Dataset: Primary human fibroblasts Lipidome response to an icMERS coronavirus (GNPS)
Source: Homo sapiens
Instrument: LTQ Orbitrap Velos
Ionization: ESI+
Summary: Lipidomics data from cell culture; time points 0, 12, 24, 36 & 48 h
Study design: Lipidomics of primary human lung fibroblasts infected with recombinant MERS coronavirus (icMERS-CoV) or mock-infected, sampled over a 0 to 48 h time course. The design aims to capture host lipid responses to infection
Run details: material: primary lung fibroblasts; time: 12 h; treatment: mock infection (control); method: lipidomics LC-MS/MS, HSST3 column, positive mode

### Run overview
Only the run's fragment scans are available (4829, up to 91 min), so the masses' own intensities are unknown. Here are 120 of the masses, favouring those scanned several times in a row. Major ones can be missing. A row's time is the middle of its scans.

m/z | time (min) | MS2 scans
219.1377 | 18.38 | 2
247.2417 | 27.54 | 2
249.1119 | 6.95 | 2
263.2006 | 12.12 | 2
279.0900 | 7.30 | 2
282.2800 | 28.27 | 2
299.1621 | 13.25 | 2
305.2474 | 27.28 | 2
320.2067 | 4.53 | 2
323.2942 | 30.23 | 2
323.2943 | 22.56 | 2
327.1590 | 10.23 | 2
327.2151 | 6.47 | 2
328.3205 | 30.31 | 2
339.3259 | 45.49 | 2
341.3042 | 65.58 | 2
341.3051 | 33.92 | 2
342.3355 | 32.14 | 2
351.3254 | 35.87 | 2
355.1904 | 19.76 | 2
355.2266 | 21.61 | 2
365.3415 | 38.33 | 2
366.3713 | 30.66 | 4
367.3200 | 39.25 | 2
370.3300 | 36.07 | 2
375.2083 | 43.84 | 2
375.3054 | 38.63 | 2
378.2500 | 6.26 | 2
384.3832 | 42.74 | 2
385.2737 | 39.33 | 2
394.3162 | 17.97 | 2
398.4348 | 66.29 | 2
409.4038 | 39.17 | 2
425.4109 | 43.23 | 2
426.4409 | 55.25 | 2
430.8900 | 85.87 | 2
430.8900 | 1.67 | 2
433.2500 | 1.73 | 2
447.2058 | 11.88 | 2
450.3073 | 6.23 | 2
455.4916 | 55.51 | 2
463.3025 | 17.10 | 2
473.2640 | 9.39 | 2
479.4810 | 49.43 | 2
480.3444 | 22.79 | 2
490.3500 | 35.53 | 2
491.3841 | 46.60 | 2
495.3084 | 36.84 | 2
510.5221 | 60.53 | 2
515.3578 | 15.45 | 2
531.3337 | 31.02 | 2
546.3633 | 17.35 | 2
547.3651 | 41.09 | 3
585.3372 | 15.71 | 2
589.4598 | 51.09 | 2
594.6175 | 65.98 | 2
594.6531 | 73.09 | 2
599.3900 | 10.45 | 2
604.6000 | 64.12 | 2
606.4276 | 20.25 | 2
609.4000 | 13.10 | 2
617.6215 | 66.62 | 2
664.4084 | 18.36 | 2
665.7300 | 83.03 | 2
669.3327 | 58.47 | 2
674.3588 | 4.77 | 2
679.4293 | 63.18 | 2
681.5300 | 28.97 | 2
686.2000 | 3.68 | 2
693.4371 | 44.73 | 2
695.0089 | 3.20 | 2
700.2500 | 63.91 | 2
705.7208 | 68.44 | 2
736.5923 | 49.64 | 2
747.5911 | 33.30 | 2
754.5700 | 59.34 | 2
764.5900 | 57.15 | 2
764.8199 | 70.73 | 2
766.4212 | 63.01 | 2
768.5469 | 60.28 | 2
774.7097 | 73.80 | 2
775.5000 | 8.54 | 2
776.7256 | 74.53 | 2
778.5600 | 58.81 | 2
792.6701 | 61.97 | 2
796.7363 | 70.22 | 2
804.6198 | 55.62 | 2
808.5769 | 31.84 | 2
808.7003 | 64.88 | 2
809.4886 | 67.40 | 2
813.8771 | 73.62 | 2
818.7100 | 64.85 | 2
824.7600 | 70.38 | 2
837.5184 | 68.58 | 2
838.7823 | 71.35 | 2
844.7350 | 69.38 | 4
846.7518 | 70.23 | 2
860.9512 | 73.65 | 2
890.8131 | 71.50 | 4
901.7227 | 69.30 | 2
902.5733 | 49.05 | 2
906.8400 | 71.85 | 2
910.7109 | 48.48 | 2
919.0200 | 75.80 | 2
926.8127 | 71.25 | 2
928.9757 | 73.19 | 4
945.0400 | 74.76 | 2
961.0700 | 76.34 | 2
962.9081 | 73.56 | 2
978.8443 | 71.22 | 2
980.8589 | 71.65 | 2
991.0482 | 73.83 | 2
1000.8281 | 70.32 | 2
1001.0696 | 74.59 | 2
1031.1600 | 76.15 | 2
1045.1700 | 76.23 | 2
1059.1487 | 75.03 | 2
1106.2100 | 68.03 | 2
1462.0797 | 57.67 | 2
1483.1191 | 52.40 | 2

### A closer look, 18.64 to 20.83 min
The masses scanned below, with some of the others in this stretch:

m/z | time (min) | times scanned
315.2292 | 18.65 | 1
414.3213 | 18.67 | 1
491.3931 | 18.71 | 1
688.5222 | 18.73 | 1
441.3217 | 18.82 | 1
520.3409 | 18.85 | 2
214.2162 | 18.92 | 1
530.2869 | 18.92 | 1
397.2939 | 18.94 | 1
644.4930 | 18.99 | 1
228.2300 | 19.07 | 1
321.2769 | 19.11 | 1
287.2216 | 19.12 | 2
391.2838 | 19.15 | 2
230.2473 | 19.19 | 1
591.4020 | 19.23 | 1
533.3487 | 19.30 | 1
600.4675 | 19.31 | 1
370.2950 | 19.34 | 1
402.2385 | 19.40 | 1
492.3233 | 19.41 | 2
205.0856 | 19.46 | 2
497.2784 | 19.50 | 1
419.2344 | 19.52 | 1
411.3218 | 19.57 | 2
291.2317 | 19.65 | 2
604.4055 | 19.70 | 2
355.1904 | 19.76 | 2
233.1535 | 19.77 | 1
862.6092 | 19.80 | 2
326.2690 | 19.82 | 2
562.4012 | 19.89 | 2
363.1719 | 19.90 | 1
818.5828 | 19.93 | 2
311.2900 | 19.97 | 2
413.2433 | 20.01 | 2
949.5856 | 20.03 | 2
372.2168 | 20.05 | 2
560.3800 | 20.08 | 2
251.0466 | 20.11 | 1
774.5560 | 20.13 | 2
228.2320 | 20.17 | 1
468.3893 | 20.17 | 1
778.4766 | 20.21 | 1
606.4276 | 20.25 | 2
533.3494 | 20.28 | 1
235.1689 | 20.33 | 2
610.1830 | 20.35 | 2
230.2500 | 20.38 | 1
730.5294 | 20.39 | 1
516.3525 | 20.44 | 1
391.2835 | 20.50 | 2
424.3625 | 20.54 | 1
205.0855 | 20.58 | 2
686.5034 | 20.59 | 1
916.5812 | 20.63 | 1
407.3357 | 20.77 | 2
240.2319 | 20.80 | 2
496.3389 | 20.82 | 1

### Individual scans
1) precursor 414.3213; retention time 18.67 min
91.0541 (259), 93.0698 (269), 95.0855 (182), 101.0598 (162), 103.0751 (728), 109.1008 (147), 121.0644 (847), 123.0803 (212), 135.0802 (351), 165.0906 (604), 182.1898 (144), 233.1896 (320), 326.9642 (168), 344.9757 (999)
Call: Ion formula probably C23H44NO5+. This scan alone may not settle the call. (p = 0.85).
Assigned peaks:
- m/z 91.0541 C7H7+
- m/z 93.0698 C7H9+
- m/z 95.0855 C7H11+
- m/z 101.0598 C5H9O2+
- m/z 103.0751 C5H11O2+
- m/z 109.1008 C8H13+
- m/z 121.0644 C8H9O+
- m/z 123.0803 C8H11O+
- m/z 135.0802 C9H11O+
- m/z 165.0906 C10H13O2+
- m/z 182.1898 C12H24N+

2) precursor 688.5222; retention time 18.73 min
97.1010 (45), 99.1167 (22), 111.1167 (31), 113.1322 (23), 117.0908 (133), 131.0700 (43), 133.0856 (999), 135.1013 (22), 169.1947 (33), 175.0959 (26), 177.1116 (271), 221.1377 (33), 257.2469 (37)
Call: [M+NH4]+ of C34H70O12; a weak lead is CCCCCCCCCCCCOCCOCCOCCOCCOCCOCCOCCOCCOCCOCCOCCO or something close to it. (p = 0.53). Class: Organooxygen compounds.
Assigned peaks:
- m/z 97.1010 C7H13+
- m/z 117.0908 C6H13O2+
- m/z 131.0700 C6H11O3+
- m/z 133.0856 C6H13O3+
- m/z 177.1116 C8H17O4+
Ranked candidates for C34H70O12 [M+NH4]+:
- CCCCCCCCCCCCOCCOCCOCCOCCOCCOCCOCCOCCOCCOCCOCCO: 0.40
- something else: 0.60

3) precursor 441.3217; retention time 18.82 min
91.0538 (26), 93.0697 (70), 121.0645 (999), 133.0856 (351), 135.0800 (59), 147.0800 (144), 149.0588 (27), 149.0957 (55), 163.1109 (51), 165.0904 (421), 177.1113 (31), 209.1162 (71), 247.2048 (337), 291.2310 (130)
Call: By mass alone: 93.0697 C7H9+. Candidate ion formulas, none certain: C25H45O6+ 0.31.

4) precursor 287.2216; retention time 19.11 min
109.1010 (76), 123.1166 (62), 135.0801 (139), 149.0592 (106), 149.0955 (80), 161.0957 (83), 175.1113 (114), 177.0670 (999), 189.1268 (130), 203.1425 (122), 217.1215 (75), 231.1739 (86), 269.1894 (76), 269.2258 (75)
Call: By mass alone: 123.1166 C9H15+, 109.1010 C8H13+.

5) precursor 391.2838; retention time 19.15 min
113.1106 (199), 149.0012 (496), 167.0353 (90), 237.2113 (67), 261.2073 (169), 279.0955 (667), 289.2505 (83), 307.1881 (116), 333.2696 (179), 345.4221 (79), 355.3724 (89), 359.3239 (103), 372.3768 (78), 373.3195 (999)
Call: Ion formula probably C24H39O4+. Some main peaks are unassigned, so the spectrum may be mixed.

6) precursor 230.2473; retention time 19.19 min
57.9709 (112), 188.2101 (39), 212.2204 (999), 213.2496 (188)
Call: Ion formula C14H32NO+; adduct and structure open.

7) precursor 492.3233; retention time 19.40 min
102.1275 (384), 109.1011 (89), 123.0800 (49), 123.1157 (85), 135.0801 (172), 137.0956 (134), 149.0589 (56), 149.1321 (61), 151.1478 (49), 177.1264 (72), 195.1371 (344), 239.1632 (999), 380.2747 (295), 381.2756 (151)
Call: Ion formula probably C28H47NO4P+. This scan alone may not settle the call.

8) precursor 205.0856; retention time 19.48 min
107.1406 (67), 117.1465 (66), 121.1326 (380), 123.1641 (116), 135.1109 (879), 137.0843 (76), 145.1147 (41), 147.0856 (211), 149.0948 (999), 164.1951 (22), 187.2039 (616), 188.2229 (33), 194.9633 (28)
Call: Ion formula probably C12H13O3+. Some main peaks are unassigned, so the spectrum may be mixed.

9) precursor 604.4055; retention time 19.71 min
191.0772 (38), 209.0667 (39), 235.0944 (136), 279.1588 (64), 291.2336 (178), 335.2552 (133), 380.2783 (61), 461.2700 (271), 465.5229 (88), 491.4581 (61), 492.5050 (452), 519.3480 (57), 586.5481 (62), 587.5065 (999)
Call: Ion formula probably C31H58NO10+. This scan alone may not settle the call. Some main peaks are unassigned, so the spectrum may be mixed.

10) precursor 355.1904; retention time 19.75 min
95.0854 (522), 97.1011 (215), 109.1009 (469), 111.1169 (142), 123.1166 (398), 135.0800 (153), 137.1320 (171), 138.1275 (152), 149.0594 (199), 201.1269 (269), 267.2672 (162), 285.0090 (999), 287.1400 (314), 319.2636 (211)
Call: By mass alone: 138.1275 C9H16N+, 137.1320 C10H17+, 123.1166 C9H15+, 111.1169 C8H15+, 109.1009 C8H13+, 97.1011 C7H13+, 95.0854 C7H11+.

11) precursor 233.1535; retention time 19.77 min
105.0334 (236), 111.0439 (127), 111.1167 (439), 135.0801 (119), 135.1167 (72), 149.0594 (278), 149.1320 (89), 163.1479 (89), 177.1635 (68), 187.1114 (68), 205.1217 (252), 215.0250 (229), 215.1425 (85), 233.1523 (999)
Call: Ion C15H21O2+, likely [M+H]+ of C15H20O2; structure open. (p = 0.70).
Assigned peaks:
- m/z 105.0334 C7H5O+ loss of C8H16O
- m/z 111.0439 C6H7O2+ loss of C9H14
- m/z 111.1167 C8H15+ loss of C7H6O2
- m/z 135.0801 C9H11O+ loss of C6H10O
- m/z 135.1167 C10H15+ loss of C5H6O2
- m/z 149.0594 C9H9O2+ loss of C6H12
- m/z 149.1320 C11H17+ loss of C4H4O2
- m/z 163.1479 C12H19+ loss of C3H2O2
- m/z 177.1635 C13H21+ loss of C2O2
- m/z 187.1114 C13H15O+ loss of C2H6O
- m/z 205.1217 C13H17O2+ loss of C2H4
- m/z 215.1425 C15H19O+ loss of H2O
- m/z 233.1523 C15H21O2+ (precursor)

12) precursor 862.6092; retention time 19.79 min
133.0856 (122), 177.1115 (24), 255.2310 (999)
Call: [M+NH4]+ of C42H84O16; a weak lead is CCCCCCCCCCCCCC(=O)OCCOCCOCCOCCOCCOCCOCCOCCOCCOCCOCCOCCOCCOCCO or something close to it. (p = 0.52). Class: Fatty Acyls.
Assigned peaks:
- m/z 133.0856 C6H13O3+
- m/z 255.2310 C16H31O2+
Ranked candidates for C42H84O16 [M+NH4]+:
- CCCCCCCCCCCCCC(=O)OCCOCCOCCOCCOCCOCCOCCOCCOCCOCCOCCOCCOCCOCCO: 0.49
- something else: 0.51

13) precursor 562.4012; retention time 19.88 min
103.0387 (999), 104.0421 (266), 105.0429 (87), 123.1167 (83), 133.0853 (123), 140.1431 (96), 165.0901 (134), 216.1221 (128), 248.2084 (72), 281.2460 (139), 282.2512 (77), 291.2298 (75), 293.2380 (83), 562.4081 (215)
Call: By mass alone: 140.1431 C9H18N+, 123.1167 C9H15+, 103.0387 C4H7O3+.

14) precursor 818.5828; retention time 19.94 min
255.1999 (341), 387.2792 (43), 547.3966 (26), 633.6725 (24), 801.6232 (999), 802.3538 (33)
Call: Ion formula C40H84NO15+; adduct and structure open. This scan alone may not settle the call. Some main peaks are unassigned, so the spectrum may be mixed.

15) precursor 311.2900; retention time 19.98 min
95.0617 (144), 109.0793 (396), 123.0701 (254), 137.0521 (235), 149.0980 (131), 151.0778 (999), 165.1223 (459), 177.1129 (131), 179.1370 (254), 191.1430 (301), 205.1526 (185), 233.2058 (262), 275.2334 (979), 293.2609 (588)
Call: Not annotated.

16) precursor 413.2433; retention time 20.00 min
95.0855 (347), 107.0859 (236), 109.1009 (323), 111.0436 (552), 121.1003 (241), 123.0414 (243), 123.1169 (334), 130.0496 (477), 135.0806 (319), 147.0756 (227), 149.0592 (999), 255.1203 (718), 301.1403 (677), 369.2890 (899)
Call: By mass alone: 147.0756 C5H11N2O3+, 130.0496 C5H8NO3+, 123.1169 C9H15+, 109.1009 C8H13+, 107.0859 C8H11+, 95.0855 C7H11+.

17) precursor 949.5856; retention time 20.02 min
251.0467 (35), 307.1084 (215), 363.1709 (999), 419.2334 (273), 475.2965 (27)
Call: Ion formula probably C56H87O8P2+. (p = 0.68)

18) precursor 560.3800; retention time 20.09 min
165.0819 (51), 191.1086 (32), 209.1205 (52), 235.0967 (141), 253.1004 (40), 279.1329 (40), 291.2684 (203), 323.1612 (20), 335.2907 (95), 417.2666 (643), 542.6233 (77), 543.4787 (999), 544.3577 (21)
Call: Ion formula probably C29H54NO9+. This scan alone may not settle the call. Some main peaks are unassigned, so the spectrum may be mixed.

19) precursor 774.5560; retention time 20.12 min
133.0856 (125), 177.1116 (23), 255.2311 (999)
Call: [M+NH4]+ of C38H76O14; a weak lead is CCCCCCCCCCCCCC(=O)OCCOCCOCCOCCOCCOCCOCCOCCOCCOCCOCCOCCO or something close to it. (p = 0.51).
Assigned peaks:
- m/z 133.0856 C6H13O3+
- m/z 255.2311 C16H31O2+
Ranked candidates for C38H76O14 [M+NH4]+:
- CCCCCCCCCCCCCC(=O)OCCOCCOCCOCCOCCOCCOCCOCCOCCOCCOCCOCCO: 0.33
- something else: 0.67

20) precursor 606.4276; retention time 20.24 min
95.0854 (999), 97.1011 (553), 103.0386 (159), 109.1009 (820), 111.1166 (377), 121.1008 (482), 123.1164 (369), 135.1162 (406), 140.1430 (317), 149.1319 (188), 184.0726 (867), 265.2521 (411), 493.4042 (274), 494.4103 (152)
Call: By mass alone: 149.1319 C11H17+, 140.1430 C9H18N+, 135.1162 C10H15+, 123.1164 C9H15+, 121.1008 C9H13+, 111.1166 C8H15+, 109.1009 C8H13+, 103.0386 C4H7O3+, 97.1011 C7H13+, 95.0854 C7H11+. Candidate ion formulas, none certain: C35H61NO5P+ 0.12.

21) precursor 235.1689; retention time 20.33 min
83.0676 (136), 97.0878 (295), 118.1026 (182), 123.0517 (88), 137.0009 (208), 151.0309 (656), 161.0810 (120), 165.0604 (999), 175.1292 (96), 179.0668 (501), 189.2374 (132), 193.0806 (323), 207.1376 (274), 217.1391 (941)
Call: Ion formula C15H23O2+; adduct and structure open. This scan alone may not settle the call. Some main peaks are unassigned, so the spectrum may be mixed.

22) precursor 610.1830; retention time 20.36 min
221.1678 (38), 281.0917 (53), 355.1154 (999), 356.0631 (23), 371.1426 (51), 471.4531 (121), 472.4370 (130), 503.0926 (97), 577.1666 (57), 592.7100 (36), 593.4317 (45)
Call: Reads as siloxane background ion. This scan alone may not settle the call. (p = 0.93)

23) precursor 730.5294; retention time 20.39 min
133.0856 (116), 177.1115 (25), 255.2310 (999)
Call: Ion C36H76NO13+, likely [M+NH4]+ of C36H72O13; structure open. (p = 0.99).
Assigned peaks:
- m/z 133.0856 C6H13O3+
- m/z 255.2310 C16H31O2+
Ranked candidates for C36H72O13 [M+NH4]+:
- CCCCCCCCCCCCCC(=O)OCCOCCOCCOCCOCCOCCOCCOCCOCCOCCOCCO: 0.51
- something else: 0.49

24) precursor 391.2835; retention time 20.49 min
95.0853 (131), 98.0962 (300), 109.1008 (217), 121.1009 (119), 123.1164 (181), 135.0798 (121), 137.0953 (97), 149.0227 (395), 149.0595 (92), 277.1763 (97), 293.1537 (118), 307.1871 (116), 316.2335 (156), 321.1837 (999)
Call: Ion formula probably C24H39O4+. This scan alone may not settle the call.

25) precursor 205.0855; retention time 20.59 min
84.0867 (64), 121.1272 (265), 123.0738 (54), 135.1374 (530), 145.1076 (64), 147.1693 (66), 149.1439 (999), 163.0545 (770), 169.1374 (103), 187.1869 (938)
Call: Ion formula C12H13O3+; adduct and structure open. This scan alone may not settle the call. Some main peaks are unassigned, so the spectrum may be mixed.

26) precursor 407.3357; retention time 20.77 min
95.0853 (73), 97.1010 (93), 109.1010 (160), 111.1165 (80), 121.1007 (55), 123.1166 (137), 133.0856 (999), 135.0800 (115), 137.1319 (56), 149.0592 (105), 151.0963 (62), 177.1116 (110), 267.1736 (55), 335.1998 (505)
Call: Ion C22H47O6+, likely [M+H]+ of C22H46O6; structure open. (p = 0.81).
Assigned peaks:
- m/z 95.0853 C7H11+
- m/z 97.1010 C7H13+
- m/z 109.1010 C8H13+
- m/z 111.1165 C8H15+
- m/z 121.1007 C9H13+
- m/z 123.1166 C9H15+
- m/z 135.0800 C9H11O+
- m/z 137.1319 C10H17+
- m/z 151.0963 C6H15O4+
Ranked candidates for C22H46O6 [M+H]+:
- Laureth-5, CCCCCCCCCCCCOCCOCCOCCOCCOCCO: 0.20
- something else: 0.80

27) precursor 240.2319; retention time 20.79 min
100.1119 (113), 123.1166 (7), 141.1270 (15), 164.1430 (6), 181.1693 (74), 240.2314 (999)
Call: Ion formula probably C15H30NO+. (p = 0.64).
Assigned peaks:
- m/z 100.1119 C6H14N+ loss of C9H16O
- m/z 123.1166 C9H15+ loss of C6H15NO
- m/z 141.1270 C9H17O+ loss of C6H13N
- m/z 240.2314 C15H30NO+ (precursor)

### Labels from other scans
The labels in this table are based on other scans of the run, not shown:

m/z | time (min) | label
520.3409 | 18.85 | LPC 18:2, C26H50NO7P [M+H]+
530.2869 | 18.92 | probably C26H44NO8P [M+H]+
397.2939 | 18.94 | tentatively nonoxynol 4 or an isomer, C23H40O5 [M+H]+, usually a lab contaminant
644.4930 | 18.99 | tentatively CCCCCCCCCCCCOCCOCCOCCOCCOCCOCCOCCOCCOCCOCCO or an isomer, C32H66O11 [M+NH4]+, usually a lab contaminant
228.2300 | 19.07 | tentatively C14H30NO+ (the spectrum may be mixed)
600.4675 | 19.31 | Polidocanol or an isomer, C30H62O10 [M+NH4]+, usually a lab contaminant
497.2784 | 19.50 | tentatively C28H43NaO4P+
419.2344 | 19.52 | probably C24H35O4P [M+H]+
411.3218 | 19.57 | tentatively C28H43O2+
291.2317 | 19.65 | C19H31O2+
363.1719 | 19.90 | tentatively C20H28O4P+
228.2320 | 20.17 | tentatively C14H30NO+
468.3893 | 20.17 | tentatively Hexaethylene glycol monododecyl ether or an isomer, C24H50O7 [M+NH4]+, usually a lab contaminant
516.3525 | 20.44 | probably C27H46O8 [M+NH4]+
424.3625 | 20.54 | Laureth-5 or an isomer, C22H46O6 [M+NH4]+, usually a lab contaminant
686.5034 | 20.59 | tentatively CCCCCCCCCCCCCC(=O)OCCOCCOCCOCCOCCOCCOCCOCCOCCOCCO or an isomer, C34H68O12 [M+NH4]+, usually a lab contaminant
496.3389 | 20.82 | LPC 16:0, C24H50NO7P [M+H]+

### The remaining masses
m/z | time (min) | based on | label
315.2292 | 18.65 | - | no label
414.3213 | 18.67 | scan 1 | tentatively C23H44NO5+
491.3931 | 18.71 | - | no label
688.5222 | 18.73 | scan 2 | tentatively CCCCCCCCCCCCOCCOCCOCCOCCOCCOCCOCCOCCOCCOCCOCCO or an isomer, C34H70O12 [M+NH4]+, usually a lab contaminant
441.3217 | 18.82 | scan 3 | no label
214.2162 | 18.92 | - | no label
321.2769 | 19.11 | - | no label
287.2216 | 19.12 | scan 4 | no label
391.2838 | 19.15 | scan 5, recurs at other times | tentatively C24H39O4+ (the spectrum may be mixed) (perhaps background, or a peak's tail)
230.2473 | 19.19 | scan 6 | probably C14H32NO+
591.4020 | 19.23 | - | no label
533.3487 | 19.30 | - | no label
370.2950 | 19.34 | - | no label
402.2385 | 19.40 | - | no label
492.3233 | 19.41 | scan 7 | tentatively C28H47NO4P+
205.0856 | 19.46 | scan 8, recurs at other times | tentatively C12H13O3+ (the spectrum may be mixed) (perhaps background, or a peak's tail)
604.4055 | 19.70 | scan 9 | tentatively C31H58NO10+ (the spectrum may be mixed)
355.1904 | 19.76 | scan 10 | no label
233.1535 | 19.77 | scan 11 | probably C15H20O2 [M+H]+
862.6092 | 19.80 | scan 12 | tentatively CCCCCCCCCCCCCC(=O)OCCOCCOCCOCCOCCOCCOCCOCCOCCOCCOCCOCCOCCOCCO or an isomer, C42H84O16 [M+NH4]+, usually a lab contaminant
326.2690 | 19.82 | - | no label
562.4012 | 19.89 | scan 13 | no label
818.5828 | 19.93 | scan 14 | probably C40H84NO15+ (the spectrum may be mixed)
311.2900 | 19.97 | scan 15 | no label
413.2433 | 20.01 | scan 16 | no label
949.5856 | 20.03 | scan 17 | tentatively C56H87O8P2+
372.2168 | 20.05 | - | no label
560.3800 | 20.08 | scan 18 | tentatively C29H54NO9+ (the spectrum may be mixed)
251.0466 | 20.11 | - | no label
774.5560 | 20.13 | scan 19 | tentatively CCCCCCCCCCCCCC(=O)OCCOCCOCCOCCOCCOCCOCCOCCOCCOCCOCCOCCO or an isomer, C38H76O14 [M+NH4]+, usually a lab contaminant
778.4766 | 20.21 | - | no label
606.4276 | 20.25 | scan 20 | no label
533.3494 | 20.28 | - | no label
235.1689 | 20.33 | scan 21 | probably C15H23O2+ (the spectrum may be mixed)
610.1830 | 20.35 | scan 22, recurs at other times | probably a siloxane background ion (perhaps background, or a peak's tail)
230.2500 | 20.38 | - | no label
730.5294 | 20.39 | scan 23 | probably C36H72O13 [M+NH4]+
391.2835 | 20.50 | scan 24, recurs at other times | tentatively C24H39O4+ (perhaps background, or a peak's tail)
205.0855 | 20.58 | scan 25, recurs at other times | probably C12H13O3+ (the spectrum may be mixed) (perhaps background, or a peak's tail)
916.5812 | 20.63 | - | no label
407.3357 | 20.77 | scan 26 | probably C22H46O6 [M+H]+
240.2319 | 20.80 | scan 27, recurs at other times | tentatively C15H30NO+ (perhaps background, or a peak's tail)